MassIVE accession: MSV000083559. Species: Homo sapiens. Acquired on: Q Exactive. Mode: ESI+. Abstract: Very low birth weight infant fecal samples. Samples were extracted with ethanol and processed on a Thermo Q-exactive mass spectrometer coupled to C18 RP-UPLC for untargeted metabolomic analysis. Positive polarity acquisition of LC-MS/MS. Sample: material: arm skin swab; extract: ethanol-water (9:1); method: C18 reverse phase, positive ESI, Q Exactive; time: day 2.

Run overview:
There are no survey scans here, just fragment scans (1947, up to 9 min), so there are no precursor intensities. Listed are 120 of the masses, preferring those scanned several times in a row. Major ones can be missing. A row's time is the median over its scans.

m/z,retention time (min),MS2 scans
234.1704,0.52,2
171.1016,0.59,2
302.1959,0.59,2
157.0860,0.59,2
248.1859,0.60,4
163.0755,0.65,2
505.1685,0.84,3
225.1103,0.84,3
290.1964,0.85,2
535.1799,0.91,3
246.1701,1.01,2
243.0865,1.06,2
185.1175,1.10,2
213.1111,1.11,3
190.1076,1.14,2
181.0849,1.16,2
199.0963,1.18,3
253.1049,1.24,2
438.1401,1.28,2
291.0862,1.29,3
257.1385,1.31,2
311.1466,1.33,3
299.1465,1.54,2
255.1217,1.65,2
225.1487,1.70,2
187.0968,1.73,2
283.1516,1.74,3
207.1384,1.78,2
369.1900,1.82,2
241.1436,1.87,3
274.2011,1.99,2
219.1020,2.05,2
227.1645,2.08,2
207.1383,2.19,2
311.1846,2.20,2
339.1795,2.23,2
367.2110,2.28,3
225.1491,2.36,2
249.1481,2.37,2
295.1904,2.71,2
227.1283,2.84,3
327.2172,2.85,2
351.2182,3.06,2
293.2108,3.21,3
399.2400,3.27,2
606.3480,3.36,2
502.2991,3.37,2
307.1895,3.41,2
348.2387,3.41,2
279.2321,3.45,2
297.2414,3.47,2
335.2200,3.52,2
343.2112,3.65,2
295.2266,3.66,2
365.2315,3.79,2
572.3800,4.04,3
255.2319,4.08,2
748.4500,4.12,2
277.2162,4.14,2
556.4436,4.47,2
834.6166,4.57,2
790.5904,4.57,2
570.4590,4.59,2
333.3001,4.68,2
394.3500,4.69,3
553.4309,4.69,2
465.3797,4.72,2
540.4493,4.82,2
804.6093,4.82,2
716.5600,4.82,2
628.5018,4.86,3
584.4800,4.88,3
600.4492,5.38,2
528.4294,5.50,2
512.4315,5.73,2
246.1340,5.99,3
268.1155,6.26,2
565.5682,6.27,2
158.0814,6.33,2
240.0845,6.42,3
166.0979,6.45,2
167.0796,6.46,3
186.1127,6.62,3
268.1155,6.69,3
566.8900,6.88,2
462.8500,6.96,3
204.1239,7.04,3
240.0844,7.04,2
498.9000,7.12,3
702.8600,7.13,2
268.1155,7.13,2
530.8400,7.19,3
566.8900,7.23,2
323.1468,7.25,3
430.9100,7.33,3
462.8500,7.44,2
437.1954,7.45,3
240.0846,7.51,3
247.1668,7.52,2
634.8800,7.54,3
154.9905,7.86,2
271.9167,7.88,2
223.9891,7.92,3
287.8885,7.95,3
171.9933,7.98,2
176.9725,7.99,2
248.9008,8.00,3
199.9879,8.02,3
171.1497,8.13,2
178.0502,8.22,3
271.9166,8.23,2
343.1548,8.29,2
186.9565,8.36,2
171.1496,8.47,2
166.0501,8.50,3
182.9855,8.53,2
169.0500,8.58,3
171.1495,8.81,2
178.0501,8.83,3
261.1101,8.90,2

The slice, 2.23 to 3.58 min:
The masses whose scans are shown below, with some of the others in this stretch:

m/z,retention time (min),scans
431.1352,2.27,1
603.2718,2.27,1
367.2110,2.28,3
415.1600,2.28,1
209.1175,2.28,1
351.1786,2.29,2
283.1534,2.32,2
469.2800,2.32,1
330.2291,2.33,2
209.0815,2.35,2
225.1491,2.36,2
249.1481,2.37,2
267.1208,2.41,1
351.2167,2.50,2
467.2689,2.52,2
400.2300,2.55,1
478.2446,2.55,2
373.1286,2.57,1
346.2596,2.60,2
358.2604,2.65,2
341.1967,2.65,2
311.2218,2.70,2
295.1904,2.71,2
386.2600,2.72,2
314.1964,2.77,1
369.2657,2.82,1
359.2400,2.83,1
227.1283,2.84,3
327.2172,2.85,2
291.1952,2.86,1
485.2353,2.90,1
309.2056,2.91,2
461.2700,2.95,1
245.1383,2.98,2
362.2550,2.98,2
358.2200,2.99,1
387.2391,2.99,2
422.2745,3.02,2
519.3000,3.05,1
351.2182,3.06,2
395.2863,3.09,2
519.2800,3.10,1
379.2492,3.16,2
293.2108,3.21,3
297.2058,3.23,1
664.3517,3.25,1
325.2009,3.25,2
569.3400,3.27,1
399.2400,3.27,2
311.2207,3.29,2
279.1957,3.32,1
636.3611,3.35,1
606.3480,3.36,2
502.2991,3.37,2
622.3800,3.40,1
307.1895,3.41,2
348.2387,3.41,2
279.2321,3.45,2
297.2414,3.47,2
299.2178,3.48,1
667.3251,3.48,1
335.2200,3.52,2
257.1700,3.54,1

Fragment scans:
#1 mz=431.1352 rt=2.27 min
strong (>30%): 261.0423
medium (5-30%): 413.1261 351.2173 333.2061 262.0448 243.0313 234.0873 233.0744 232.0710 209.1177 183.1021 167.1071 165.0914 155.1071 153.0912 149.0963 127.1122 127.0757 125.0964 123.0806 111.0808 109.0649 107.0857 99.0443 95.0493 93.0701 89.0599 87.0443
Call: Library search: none. Ranked ion formulas (unconfirmed): C23H19N4O5+, score 0.23. Losses from the precursor: H2O to 413.1261. By mass alone: 107.0857 C8H11+, 93.0701 C7H9+, 89.0599 C4H9O2+, 87.0443 C4H7O2+.

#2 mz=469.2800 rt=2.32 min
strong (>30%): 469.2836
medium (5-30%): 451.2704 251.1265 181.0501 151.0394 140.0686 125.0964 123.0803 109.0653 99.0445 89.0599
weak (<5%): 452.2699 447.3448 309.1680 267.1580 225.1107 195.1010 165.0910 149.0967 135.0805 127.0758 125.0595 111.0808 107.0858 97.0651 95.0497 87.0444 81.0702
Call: Best ion formula, uncertain: C25H41O8+.
Peak formulas, by exact mass: 81.0702 = C6H9+; 87.0444 = C4H7O2+; 89.0599 = C4H9O2+; 95.0497 = C6H7O+; 97.0651 = C6H9O+; 99.0445 = C5H7O2+; 107.0858 = C8H11+; 109.0653 = C7H9O+; 111.0808 = C7H11O+; 125.0595 = C7H9O2+; 127.0758 = C7H11O2+; 149.0967 = C10H13O+; 151.0394 = C8H7O3+; 165.0910 = C10H13O2+; 181.0501 = C9H9O4+; 195.1010 = C11H15O3+; 267.1580 = C15H23O4+; 451.2704 = C25H39O7+ (loss of H2O); 469.2836 = C25H41O8+ (precursor)

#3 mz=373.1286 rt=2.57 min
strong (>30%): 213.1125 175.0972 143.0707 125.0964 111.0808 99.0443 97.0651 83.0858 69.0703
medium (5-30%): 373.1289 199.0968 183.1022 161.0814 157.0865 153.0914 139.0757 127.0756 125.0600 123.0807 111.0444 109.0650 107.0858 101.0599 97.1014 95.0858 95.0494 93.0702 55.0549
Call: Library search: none. Ranked ion formulas (unconfirmed): C20H21O7+, score 0.72. If C20H21O7+: fragments: 199.0968 C10H15O4+, 183.1022 C10H15O3+, 175.0972 C8H15O4+, 161.0814 C7H13O4+, 157.0865 C8H13O3+, 153.0914 C9H13O2+, 143.0707 C7H11O3+, 139.0757 C8H11O2+, 127.0756 C7H11O2+, 125.0600 C7H9O2+, 111.0808 C7H11O+, 111.0444 C6H7O2+, 109.0650 C7H9O+, 107.0858 C8H11+, 101.0599 C5H9O2+, 99.0443 C5H7O2+, 97.1014 C7H13+, 97.0651 C6H9O+, 95.0858 C7H11+, 95.0494 C6H7O+, 93.0702 C7H9+, 83.0858 C6H11+, 69.0703 C5H9+, 55.0549 C4H7+.

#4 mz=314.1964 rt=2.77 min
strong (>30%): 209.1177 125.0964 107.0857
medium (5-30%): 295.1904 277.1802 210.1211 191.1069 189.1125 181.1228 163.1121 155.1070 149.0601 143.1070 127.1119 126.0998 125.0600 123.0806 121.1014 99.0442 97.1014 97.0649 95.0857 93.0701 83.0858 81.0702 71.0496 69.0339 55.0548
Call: The ion is C16H28NO5+. This ion alone may not settle the call.
Peak formulas, by exact mass: 55.0548 = C4H7+; 69.0339 = C4H5O+; 71.0496 = C4H7O+; 81.0702 = C6H9+; 83.0858 = C6H11+; 93.0701 = C7H9+; 95.0857 = C7H11+; 97.0649 = C6H9O+; 97.1014 = C7H13+; 99.0442 = C5H7O2+; 107.0857 = C8H11+; 125.0600 = C7H9O2+ (loss of C9H19NO3); 127.1119 = C8H15O+ (loss of C8H13NO4); 143.1070 = C8H15O2+ (loss of C8H13NO3); 149.0601 = C9H9O2+; 155.1070 = C9H15O2+ (loss of C7H13NO3); 163.1121 = C11H15O+ (loss of C5H13NO4); 181.1228 = C11H17O2+ (loss of C5H11NO3); 189.1125 = C9H17O4+ (loss of C7H11NO); 209.1177 = C12H17O3+ (loss of C4H11NO2)

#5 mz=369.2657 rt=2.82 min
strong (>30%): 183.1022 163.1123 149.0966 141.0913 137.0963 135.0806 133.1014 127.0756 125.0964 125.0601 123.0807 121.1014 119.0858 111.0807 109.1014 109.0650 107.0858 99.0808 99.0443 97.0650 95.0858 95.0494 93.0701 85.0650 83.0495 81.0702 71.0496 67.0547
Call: C21H37O5+; most likely C21H36O5 as [M+H]+. No structure assigned.
Peak formulas, by exact mass: 67.0547 = C5H7+; 71.0496 = C4H7O+; 81.0702 = C6H9+; 83.0495 = C5H7O+; 85.0650 = C5H9O+; 93.0701 = C7H9+; 95.0494 = C6H7O+; 95.0858 = C7H11+; 97.0650 = C6H9O+; 99.0443 = C5H7O2+; 99.0808 = C6H11O+; 107.0858 = C8H11+; 109.0650 = C7H9O+; 109.1014 = C8H13+; 111.0807 = C7H11O+; 119.0858 = C9H11+; 125.0601 = C7H9O2+; 127.0756 = C7H11O2+; 133.1014 = C10H13+; 137.0963 = C9H13O+; 141.0913 = C8H13O2+; 149.0966 = C10H13O+; 163.1123 = C11H15O+; 183.1022 = C10H15O3+ (loss of C11H22O2)

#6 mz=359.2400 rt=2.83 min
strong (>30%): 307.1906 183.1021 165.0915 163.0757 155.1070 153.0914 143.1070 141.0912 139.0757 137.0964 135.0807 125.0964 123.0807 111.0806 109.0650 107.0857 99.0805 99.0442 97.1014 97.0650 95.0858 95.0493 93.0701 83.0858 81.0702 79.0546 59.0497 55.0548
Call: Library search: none. No confident formula. By mass alone: 107.0857 C8H11+, 97.1014 C7H13+, 95.0858 C7H11+, 93.0701 C7H9+, 83.0858 C6H11+, 81.0702 C6H9+, 79.0546 C6H7+, 59.0497 C3H7O+, 55.0548 C4H7+.

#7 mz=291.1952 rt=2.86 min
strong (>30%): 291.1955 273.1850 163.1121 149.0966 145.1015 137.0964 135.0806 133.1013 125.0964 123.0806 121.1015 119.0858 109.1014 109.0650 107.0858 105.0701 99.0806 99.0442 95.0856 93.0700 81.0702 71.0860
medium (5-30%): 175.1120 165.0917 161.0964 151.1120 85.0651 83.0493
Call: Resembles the [M+H]+ spectrum of Isopetasol (CC(C)=C1CC2(C)C(=CC1=O)CCC(O)C2C, m/z 235.1693); the precursor differs by +C3H4O. Likely C18H26O3, observed as [M+H]+. The formula is firmer than the structure.
Peak formulas, by exact mass: 81.0702 = C6H9+; 93.0700 = C7H9+ (loss of C11H18O3); 95.0856 = C7H11+ (loss of C11H16O3); 99.0442 = C5H7O2+ (loss of C13H20O); 105.0701 = C8H9+ (loss of C10H18O3); 107.0858 = C8H11+ (loss of C10H16O3); 109.0650 = C7H9O+ (loss of C11H18O2); 109.1014 = C8H13+ (loss of C10H14O3); 119.0858 = C9H11+ (loss of C9H16O3); 133.1013 = C10H13+ (loss of C8H14O3); 137.0964 = C9H13O+ (loss of C9H14O2); 145.1015 = C11H13+ (loss of C7H14O3); 149.0966 = C10H13O+ (loss of C8H14O2); 151.1120 = C10H15O+ (loss of C8H12O2); 161.0964 = C11H13O+ (loss of C7H14O2); 163.1121 = C11H15O+ (loss of C7H12O2); 165.0917 = C10H13O2+ (loss of C8H14O); 175.1120 = C12H15O+ (loss of C6H12O2); 273.1850 = C18H25O2+ (loss of H2O); 291.1955 = C18H27O3+ (precursor)

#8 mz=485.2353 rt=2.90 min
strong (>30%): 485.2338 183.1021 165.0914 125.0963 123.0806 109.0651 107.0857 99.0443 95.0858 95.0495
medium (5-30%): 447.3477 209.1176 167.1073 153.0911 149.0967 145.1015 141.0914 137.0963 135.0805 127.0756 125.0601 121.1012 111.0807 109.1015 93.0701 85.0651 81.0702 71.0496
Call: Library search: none. Ranked ion formulas (unconfirmed): C19H37N2O12+, score 0.45; C28H37O5S+, score 0.13; C31H33O5+, score 0.09. By mass alone: 149.0967 C10H13O+, 145.1015 C11H13+, 109.1015 C8H13+, 107.0857 C8H11+, 95.0858 C7H11+, 93.0701 C7H9+, 81.0702 C6H9+, 71.0496 C4H7O+.

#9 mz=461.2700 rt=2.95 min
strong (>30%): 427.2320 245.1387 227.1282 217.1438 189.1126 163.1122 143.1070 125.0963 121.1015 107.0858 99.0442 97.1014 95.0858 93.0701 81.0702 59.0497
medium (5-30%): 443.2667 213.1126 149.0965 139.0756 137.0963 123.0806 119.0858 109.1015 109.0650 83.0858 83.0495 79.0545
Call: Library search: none. Ranked ion formulas (unconfirmed): C30H37O4+, score 0.46. By mass alone: 119.0858 C9H11+, 109.1015 C8H13+, 107.0858 C8H11+, 97.1014 C7H13+, 95.0858 C7H11+, 93.0701 C7H9+, 83.0858 C6H11+, 81.0702 C6H9+, 79.0545 C6H7+, 59.0497 C3H7O+.

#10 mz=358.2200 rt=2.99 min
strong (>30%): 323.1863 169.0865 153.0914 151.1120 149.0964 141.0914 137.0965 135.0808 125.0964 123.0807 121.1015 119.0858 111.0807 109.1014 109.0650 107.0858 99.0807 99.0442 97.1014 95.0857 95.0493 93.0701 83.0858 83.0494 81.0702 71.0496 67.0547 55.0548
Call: C18H32NO6+; most likely C18H28O6 as [M+NH4]+. No structure assigned.
Peak formulas, by exact mass: 55.0548 = C4H7+; 67.0547 = C5H7+; 71.0496 = C4H7O+; 81.0702 = C6H9+; 83.0494 = C5H7O+; 83.0858 = C6H11+; 93.0701 = C7H9+; 95.0493 = C6H7O+; 95.0857 = C7H11+; 97.1014 = C7H13+; 99.0442 = C5H7O2+; 99.0807 = C6H11O+; 107.0858 = C8H11+; 109.0650 = C7H9O+; 109.1014 = C8H13+; 111.0807 = C7H11O+; 119.0858 = C9H11+; 137.0965 = C9H13O+; 141.0914 = C8H13O2+; 149.0964 = C10H13O+; 151.1120 = C10H15O+; 153.0914 = C9H13O2+; 169.0865 = C9H13O3+ (loss of C9H19NO3); 323.1863 = C18H27O5+ (loss of H2O + NH3)

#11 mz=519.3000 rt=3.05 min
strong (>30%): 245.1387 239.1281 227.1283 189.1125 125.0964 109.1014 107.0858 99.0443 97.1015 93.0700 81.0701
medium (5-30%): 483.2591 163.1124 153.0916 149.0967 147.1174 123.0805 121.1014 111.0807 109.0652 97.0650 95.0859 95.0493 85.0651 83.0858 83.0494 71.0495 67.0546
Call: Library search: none. Ranked ion formulas (unconfirmed): C26H47O8S+, score 0.12. By mass alone: 163.1124 C11H15O+, 149.0967 C10H13O+, 147.1174 C11H15+, 109.1014 C8H13+, 107.0858 C8H11+, 97.1015 C7H13+, 95.0859 C7H11+, 93.0700 C7H9+, 83.0858 C6H11+, 81.0701 C6H9+, 67.0546 C5H7+.

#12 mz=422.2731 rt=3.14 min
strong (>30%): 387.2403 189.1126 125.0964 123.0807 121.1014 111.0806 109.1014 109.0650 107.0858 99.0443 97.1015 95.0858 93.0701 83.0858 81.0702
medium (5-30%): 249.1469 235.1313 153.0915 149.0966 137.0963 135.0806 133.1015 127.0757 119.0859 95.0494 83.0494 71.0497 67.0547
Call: C20H40NO8+; most likely C20H36O8 as [M+NH4]+. No structure assigned.
Peak formulas, by exact mass: 67.0547 = C5H7+; 71.0497 = C4H7O+; 81.0702 = C6H9+; 83.0494 = C5H7O+; 83.0858 = C6H11+; 93.0701 = C7H9+; 95.0494 = C6H7O+; 95.0858 = C7H11+; 97.1015 = C7H13+; 99.0443 = C5H7O2+; 107.0858 = C8H11+; 109.0650 = C7H9O+; 109.1014 = C8H13+; 111.0806 = C7H11O+; 119.0859 = C9H11+; 127.0757 = C7H11O2+; 133.1015 = C10H13+; 137.0963 = C9H13O+; 149.0966 = C10H13O+; 153.0915 = C9H13O2+; 189.1126 = C9H17O4+; 387.2403 = C20H35O7+ (loss of H2O + NH3)

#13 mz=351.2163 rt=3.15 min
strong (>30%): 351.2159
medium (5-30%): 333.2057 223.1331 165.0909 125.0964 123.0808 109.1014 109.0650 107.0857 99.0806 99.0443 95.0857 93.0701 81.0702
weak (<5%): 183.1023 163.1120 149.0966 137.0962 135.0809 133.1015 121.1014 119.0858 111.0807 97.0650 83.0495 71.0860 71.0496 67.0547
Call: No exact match. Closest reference: FA 18:3;O2 ([M+H-H2O]+ 293.2111), shifted by +58.0055 (+C2H2O2). Ion formula C20H31O5+. The scaffold is a hypothesis.
Peak formulas, by exact mass: 67.0547 = C5H7+; 71.0860 = C5H11+; 81.0702 = C6H9+; 83.0495 = C5H7O+; 93.0701 = C7H9+; 95.0857 = C7H11+; 97.0650 = C6H9O+; 99.0806 = C6H11O+; 107.0857 = C8H11+; 109.0650 = C7H9O+; 109.1014 = C8H13+; 111.0807 = C7H11O+; 119.0858 = C9H11+; 133.1015 = C10H13+; 137.0962 = C9H13O+; 149.0966 = C10H13O+; 163.1120 = C11H15O+ (loss of C9H16O4); 165.0909 = C10H13O2+ (loss of C10H18O3); 183.1023 = C10H15O3+ (loss of C10H16O2); 223.1331 = C13H19O3+ (loss of C7H12O2); 333.2057 = C20H29O4+ (loss of H2O); 351.2159 = C20H31O5+ (precursor)

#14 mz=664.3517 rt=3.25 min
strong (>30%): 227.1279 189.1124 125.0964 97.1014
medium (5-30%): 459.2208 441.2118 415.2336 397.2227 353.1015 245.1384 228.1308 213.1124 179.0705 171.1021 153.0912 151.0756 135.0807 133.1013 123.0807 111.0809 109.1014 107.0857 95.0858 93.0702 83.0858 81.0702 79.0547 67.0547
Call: Best ion formula, uncertain: C31H54NO14+.
Peak formulas, by exact mass: 67.0547 = C5H7+; 79.0547 = C6H7+; 81.0702 = C6H9+; 83.0858 = C6H11+; 93.0702 = C7H9+; 95.0858 = C7H11+; 97.1014 = C7H13+; 107.0857 = C8H11+; 109.1014 = C8H13+; 111.0809 = C7H11O+; 133.1013 = C10H13+; 151.0756 = C9H11O2+; 153.0912 = C9H13O2+; 171.1021 = C9H15O3+; 179.0705 = C10H11O3+; 189.1124 = C9H17O4+; 213.1124 = C11H17O4+; 227.1279 = C12H19O4+; 245.1384 = C12H21O5+; 353.1015 = C20H17O6+; 397.2227 = C21H33O7+; 415.2336 = C21H35O8+; 441.2118 = C22H33O9+; 459.2208 = C22H35O10+

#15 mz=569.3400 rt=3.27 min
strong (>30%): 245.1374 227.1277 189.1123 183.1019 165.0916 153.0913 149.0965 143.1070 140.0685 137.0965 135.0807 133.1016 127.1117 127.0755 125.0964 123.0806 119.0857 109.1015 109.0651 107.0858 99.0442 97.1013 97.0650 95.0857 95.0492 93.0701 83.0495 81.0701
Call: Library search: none. No confident formula. By mass alone: 133.1016 C10H13+, 119.0857 C9H11+, 109.1015 C8H13+, 107.0858 C8H11+, 97.1013 C7H13+, 95.0857 C7H11+, 93.0701 C7H9+, 81.0701 C6H9+.

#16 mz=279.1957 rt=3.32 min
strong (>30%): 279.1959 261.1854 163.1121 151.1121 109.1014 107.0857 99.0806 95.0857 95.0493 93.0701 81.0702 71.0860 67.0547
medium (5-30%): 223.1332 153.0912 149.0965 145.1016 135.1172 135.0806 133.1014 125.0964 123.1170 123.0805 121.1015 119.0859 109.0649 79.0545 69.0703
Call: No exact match. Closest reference: FA 18:3;O ([M+H]+ 295.2268), shifted by -16.0313 (-CH4). That gives C17H26O3 ([M+H]+). The scaffold is a hypothesis.
Peak formulas, by exact mass: 67.0547 = C5H7+; 69.0703 = C5H9+; 71.0860 = C5H11+; 79.0545 = C6H7+; 81.0702 = C6H9+ (loss of C11H18O3); 93.0701 = C7H9+ (loss of C10H18O3); 95.0493 = C6H7O+ (loss of C11H20O2); 95.0857 = C7H11+ (loss of C10H16O3); 99.0806 = C6H11O+ (loss of C11H16O2); 107.0857 = C8H11+ (loss of C9H16O3); 109.0649 = C7H9O+ (loss of C10H18O2); 109.1014 = C8H13+ (loss of C9H14O3); 119.0859 = C9H11+ (loss of C8H16O3); 123.1170 = C9H15+ (loss of C8H12O3); 133.1014 = C10H13+ (loss of C7H14O3); 135.1172 = C10H15+ (loss of C7H12O3); 145.1016 = C11H13+ (loss of C6H14O3); 149.0965 = C10H13O+ (loss of C7H14O2); 151.1121 = C10H15O+ (loss of C7H12O2); 163.1121 = C11H15O+ (loss of C6H12O2); 261.1854 = C17H25O2+ (loss of H2O); 279.1959 = C17H27O3+ (precursor)

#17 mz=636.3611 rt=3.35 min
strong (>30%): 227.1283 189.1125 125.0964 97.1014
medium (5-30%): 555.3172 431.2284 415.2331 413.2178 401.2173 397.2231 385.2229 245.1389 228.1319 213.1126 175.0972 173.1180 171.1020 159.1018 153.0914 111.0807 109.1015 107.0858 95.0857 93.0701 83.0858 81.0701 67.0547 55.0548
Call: C30H54NO13+; most likely C30H50O13 as [M+NH4]+. No structure assigned.
Peak formulas, by exact mass: 55.0548 = C4H7+; 67.0547 = C5H7+; 81.0701 = C6H9+; 83.0858 = C6H11+; 93.0701 = C7H9+; 95.0857 = C7H11+; 97.1014 = C7H13+; 107.0858 = C8H11+; 109.1015 = C8H13+; 111.0807 = C7H11O+; 153.0914 = C9H13O2+; 159.1018 = C8H15O3+; 171.1020 = C9H15O3+; 173.1180 = C9H17O3+; 175.0972 = C8H15O4+; 189.1125 = C9H17O4+; 213.1126 = C11H17O4+; 227.1283 = C12H19O4+; 245.1389 = C12H21O5+; 385.2229 = C20H33O7+; 397.2231 = C21H33O7+; 401.2173 = C20H33O8+; 413.2178 = C21H33O8+; 415.2331 = C21H35O8+; 431.2284 = C21H35O9+; 555.3172 = C29H47O10+

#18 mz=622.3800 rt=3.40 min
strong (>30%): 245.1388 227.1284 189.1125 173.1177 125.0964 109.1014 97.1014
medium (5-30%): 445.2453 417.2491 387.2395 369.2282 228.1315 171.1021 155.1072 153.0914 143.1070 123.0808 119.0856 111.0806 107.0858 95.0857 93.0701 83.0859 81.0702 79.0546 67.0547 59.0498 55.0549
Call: C30H56NO12+; most likely C30H52O12 as [M+NH4]+. No structure assigned. This scan alone may not settle the call.
Peak formulas, by exact mass: 55.0549 = C4H7+; 59.0498 = C3H7O+; 67.0547 = C5H7+; 79.0546 = C6H7+; 81.0702 = C6H9+; 83.0859 = C6H11+; 93.0701 = C7H9+; 95.0857 = C7H11+; 97.1014 = C7H13+; 107.0858 = C8H11+; 109.1014 = C8H13+; 111.0806 = C7H11O+; 119.0856 = C9H11+; 143.1070 = C8H15O2+; 153.0914 = C9H13O2+; 155.1072 = C9H15O2+; 171.1021 = C9H15O3+; 173.1177 = C9H17O3+; 189.1125 = C9H17O4+; 227.1284 = C12H19O4+; 245.1388 = C12H21O5+; 369.2282 = C20H33O6+; 387.2395 = C20H35O7+; 417.2491 = C21H37O8+; 445.2453 = C22H37O9+ (loss of C8H19NO3)

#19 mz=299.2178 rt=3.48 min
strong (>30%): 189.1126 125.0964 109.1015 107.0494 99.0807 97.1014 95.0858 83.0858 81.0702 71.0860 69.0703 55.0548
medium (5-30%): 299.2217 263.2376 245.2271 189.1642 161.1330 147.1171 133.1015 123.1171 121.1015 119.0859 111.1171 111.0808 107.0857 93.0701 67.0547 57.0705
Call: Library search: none. No confident formula. By mass alone: 97.1014 C7H13+, 95.0858 C7H11+, 93.0701 C7H9+, 83.0858 C6H11+, 81.0702 C6H9+, 71.0860 C5H11+, 69.0703 C5H9+, 67.0547 C5H7+, 57.0705 C4H9+, 55.0548 C4H7+.

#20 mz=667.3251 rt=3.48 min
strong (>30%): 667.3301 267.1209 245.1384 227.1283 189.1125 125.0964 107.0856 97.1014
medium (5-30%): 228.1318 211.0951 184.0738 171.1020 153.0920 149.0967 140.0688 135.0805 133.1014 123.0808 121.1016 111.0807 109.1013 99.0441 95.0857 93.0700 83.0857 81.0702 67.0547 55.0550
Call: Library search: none. No confident formula. By mass alone: 149.0967 C10H13O+, 133.1014 C10H13+, 109.1013 C8H13+, 107.0856 C8H11+, 97.1014 C7H13+, 95.0857 C7H11+, 93.0700 C7H9+, 83.0857 C6H11+, 81.0702 C6H9+, 67.0547 C5H7+, 55.0550 C4H7+.

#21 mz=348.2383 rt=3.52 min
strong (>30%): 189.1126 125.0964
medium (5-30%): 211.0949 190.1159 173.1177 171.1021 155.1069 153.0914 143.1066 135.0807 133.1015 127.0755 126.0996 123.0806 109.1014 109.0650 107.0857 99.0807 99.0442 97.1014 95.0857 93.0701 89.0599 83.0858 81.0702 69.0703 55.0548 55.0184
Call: C17H34NO6+; most likely C17H30O6 as [M+NH4]+. No structure assigned.
Peak formulas, by exact mass: 55.0184 = C3H3O+; 55.0548 = C4H7+; 69.0703 = C5H9+; 81.0702 = C6H9+; 83.0858 = C6H11+; 89.0599 = C4H9O2+; 93.0701 = C7H9+; 95.0857 = C7H11+; 97.1014 = C7H13+; 99.0442 = C5H7O2+; 99.0807 = C6H11O+; 107.0857 = C8H11+; 109.0650 = C7H9O+; 109.1014 = C8H13+; 127.0755 = C7H11O2+; 133.1015 = C10H13+; 143.1066 = C8H15O2+; 153.0914 = C9H13O2+; 155.1069 = C9H15O2+ (loss of C8H19NO4); 171.1021 = C9H15O3+ (loss of C8H19NO3); 173.1177 = C9H17O3+ (loss of C8H17NO3); 189.1126 = C9H17O4+ (loss of C8H17NO2)

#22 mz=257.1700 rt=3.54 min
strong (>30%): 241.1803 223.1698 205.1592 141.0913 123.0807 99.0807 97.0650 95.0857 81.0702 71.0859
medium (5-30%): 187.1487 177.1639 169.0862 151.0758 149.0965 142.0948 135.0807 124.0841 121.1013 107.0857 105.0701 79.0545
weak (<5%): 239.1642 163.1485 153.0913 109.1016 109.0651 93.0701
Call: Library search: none. No confident formula. By mass alone: 107.0857 C8H11+, 95.0857 C7H11+, 81.0702 C6H9+, 79.0545 C6H7+, 71.0859 C5H11+.

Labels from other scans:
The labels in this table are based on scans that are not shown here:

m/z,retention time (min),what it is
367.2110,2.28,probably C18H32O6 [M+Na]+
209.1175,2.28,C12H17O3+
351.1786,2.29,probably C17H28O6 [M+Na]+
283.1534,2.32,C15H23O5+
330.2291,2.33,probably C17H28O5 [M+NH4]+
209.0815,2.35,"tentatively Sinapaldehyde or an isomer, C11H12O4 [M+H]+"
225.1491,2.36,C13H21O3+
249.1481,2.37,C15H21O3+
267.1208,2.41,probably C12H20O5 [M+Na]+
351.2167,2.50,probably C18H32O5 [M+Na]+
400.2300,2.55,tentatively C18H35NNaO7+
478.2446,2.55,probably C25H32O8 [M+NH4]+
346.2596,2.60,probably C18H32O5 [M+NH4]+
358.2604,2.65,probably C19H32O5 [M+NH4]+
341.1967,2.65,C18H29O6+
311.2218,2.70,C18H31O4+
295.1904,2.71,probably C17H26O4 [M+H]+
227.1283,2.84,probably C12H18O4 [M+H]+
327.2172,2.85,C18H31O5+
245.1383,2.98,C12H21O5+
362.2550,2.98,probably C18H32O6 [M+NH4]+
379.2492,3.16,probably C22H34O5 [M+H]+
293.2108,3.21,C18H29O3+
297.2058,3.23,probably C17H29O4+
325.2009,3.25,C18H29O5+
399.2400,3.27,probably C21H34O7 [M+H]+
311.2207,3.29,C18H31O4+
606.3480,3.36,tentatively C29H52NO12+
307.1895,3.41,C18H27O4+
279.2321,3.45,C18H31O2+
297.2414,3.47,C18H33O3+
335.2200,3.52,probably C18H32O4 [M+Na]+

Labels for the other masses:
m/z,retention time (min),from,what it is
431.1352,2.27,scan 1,unknown
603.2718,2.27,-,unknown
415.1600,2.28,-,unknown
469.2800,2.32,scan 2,tentatively C25H41O8+
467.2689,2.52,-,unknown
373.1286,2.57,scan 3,unknown
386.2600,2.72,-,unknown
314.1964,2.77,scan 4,probably C16H28NO5+
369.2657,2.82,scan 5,probably C21H36O5 [M+H]+
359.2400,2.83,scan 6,unknown
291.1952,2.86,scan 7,probably C18H26O3 [M+H]+
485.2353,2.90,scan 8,unknown
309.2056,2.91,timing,probably [M+H-2H2O]+ of the molecule that gives 362.2550 (C18H32O6)
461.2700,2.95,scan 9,unknown
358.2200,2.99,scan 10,probably C18H28O6 [M+NH4]+
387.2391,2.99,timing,probably [M+H-H2O]+ of the molecule that gives 422.2745 (C20H36O8)
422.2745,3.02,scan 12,probably C20H36O8 [M+NH4]+
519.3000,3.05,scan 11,unknown
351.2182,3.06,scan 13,C20H31O5+
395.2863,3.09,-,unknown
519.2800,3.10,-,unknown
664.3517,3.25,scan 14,tentatively C31H54NO14+
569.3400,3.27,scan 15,unknown
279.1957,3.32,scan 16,probably C17H26O3 [M+H]+
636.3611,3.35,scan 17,probably C30H50O13 [M+NH4]+
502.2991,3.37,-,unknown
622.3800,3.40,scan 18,probably C30H52O12 [M+NH4]+
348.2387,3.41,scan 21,probably C17H30O6 [M+NH4]+
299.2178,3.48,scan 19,unknown
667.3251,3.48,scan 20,unknown
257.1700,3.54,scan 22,unknown

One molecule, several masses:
- At 2.98 min, 2 masses probably come from one molecule, C18H32O6: 362.2550 [M+NH4]+ and 309.2056 [M+H-2H2O]+.
- At 3.02 min, 2 masses probably come from one molecule, C20H36O8: 422.2745 [M+NH4]+ and 387.2391 [M+H-H2O]+.